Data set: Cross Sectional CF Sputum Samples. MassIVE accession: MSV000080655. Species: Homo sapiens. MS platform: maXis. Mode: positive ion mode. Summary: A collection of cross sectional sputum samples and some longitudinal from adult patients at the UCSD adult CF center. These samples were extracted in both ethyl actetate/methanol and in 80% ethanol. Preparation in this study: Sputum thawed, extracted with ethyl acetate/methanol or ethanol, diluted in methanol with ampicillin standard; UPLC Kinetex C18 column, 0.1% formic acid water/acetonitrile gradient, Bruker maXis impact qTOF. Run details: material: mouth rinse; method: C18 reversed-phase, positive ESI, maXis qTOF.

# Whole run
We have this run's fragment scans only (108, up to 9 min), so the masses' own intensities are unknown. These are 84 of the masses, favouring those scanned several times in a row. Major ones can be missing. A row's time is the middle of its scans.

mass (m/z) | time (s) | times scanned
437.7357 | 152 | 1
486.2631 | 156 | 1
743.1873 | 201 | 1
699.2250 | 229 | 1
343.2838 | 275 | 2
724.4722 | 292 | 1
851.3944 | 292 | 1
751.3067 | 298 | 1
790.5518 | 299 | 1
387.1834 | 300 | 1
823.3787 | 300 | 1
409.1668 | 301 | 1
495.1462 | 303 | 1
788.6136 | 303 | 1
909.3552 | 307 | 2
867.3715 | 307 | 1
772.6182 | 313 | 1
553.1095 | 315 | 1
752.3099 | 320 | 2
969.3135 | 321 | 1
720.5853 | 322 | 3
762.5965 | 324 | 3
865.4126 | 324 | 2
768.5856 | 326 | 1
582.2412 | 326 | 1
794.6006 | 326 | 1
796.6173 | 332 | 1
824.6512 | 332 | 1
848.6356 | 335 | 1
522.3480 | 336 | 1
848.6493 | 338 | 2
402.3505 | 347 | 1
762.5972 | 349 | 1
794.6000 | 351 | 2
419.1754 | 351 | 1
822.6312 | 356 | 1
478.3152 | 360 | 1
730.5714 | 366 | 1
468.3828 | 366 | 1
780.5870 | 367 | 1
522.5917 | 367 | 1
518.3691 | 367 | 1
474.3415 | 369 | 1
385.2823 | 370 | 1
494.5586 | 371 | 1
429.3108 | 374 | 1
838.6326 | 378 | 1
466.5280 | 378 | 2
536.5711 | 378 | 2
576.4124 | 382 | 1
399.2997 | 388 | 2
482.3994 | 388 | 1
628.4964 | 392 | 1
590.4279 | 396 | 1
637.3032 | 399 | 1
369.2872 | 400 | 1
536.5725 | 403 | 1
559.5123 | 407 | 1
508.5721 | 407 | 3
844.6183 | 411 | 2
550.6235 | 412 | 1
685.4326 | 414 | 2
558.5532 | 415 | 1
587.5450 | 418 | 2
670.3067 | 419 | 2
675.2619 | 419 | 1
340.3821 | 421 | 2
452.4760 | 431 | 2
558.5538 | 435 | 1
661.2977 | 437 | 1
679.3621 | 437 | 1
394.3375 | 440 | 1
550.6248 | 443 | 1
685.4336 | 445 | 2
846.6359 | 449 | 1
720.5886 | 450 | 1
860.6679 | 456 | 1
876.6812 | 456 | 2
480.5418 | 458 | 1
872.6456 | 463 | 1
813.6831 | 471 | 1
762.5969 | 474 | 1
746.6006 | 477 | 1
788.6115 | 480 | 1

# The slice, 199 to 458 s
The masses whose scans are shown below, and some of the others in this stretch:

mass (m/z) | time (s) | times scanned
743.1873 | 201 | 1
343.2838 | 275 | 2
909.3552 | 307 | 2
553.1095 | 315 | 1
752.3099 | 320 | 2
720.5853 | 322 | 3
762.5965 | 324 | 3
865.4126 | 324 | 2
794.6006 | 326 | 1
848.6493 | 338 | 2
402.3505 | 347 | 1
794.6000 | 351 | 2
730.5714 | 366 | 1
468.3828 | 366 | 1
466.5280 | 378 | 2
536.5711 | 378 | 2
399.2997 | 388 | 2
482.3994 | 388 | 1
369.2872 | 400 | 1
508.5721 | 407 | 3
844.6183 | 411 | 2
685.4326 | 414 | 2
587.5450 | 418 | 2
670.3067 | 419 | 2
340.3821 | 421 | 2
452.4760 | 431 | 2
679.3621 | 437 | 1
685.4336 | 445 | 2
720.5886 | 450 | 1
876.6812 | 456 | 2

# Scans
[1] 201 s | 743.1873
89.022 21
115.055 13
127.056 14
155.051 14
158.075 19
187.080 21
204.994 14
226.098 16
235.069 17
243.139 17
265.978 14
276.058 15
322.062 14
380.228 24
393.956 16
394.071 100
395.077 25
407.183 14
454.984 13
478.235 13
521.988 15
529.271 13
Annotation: Small ions: 115.055 C9H7+, 89.022 C3H5O3+. No formula scored well. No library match.

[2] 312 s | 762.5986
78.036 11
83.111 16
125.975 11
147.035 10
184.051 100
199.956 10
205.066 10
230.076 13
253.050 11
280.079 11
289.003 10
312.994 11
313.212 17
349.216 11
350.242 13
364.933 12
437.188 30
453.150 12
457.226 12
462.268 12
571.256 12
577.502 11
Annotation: Peaks explained: 349.216 C24H29O2+, 313.212 C14H34O5P+, 205.066 C15H9O+. Best ion formula, uncertain: C42H85NO8P+.

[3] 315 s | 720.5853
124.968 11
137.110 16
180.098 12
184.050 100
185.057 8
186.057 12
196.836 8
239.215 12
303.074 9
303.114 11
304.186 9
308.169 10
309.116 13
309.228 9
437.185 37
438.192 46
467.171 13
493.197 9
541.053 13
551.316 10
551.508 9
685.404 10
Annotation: Best ion formula, uncertain: C40H83NO7P+. This scan alone may not settle the call. Much of the strong signal is not assigned to this ion.

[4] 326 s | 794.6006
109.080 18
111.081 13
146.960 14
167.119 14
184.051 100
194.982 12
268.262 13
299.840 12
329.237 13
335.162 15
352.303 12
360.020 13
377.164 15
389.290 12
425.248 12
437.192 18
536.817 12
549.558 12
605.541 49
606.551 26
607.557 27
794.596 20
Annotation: Small ions: 111.081 C7H11O+. No formula scored well. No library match.

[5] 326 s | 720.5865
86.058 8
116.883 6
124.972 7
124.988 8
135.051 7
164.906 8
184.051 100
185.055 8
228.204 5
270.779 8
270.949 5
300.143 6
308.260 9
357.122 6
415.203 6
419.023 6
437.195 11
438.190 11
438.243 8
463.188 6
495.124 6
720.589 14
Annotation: Tentatively the lipid PC O-32:0 (C40H82NO7P, [M+H]+). (p = 0.58)

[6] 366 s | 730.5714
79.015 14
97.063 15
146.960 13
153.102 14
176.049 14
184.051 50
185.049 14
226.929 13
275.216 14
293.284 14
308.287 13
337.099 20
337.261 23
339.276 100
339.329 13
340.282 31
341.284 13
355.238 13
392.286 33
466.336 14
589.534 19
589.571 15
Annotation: Best ion formula, uncertain: C41H81NO7P+.

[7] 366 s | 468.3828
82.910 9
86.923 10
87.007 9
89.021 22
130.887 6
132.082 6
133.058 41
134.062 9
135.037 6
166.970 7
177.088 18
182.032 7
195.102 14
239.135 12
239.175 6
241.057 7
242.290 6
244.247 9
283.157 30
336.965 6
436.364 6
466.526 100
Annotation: Small ions: 132.082 C9H10N+, 87.007 C3H3O3+. No formula scored well. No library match.

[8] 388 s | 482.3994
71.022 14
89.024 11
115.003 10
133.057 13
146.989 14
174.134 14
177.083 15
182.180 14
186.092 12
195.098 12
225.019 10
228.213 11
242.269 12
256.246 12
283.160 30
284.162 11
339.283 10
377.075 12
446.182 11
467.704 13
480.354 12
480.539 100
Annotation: Small ions: 174.134 C6H16N5O+, 115.003 C4H3O4+. No formula scored well. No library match.

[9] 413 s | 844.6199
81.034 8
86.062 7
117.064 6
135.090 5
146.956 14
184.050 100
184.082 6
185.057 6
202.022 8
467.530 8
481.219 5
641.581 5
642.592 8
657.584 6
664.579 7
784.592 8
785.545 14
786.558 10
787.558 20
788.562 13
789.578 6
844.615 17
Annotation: Precursor loses C4H8 to 788.562, C3H9N to 785.545. Small ions: 81.034 C5H5O+. No formula scored well. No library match.

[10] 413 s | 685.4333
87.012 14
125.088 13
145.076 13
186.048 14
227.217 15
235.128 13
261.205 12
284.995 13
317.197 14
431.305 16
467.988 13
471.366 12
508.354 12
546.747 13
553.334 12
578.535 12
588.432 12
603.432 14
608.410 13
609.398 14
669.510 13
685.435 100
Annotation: Best ion formula, uncertain: C42H63NaO4P+. Another ion of the same compound would help confirm this.

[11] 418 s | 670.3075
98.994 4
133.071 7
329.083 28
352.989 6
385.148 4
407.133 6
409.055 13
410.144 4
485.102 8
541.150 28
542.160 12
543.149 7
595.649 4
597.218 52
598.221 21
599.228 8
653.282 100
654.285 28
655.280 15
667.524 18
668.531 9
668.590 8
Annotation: Precursor loses NH3 to 653.282. Best ion formula, uncertain: C32H48NO14+. Another ion of the same compound would help confirm this. (p = 0.74)

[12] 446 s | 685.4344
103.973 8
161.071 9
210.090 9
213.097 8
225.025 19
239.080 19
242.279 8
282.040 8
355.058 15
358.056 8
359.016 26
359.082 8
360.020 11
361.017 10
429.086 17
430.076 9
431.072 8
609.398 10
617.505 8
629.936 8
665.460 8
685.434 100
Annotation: Best ion formula, uncertain: C42H63NaO4P+. Another ion of the same compound would help confirm this.

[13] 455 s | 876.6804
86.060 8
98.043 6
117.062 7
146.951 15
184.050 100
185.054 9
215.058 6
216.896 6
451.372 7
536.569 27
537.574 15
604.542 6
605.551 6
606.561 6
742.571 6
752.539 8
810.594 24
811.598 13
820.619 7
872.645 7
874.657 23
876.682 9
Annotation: Small ions: 86.060 C4H8NO+. No formula scored well. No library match.

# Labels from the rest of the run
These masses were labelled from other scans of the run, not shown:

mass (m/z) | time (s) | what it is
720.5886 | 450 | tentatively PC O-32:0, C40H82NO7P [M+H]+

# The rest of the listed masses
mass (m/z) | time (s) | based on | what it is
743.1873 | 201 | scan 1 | not assigned
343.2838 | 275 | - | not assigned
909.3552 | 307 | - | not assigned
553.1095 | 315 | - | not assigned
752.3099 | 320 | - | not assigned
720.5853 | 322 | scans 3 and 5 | tentatively PC O-32:0, C40H82NO7P [M+H]+
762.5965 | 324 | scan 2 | tentatively C42H85NO8P+
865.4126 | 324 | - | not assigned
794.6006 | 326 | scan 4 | not assigned
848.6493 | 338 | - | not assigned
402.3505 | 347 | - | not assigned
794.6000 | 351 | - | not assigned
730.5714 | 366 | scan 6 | tentatively C41H81NO7P+
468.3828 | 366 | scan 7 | not assigned
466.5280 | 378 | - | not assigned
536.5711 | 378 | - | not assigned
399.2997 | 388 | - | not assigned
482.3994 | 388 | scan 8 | not assigned
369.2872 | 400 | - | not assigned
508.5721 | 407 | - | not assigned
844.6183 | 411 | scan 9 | not assigned
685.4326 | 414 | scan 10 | tentatively C42H63NaO4P+
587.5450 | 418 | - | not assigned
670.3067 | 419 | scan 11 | tentatively C32H48NO14+
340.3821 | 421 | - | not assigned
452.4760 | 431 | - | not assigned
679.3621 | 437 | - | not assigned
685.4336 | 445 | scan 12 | tentatively C42H63NaO4P+
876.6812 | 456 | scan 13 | not assigned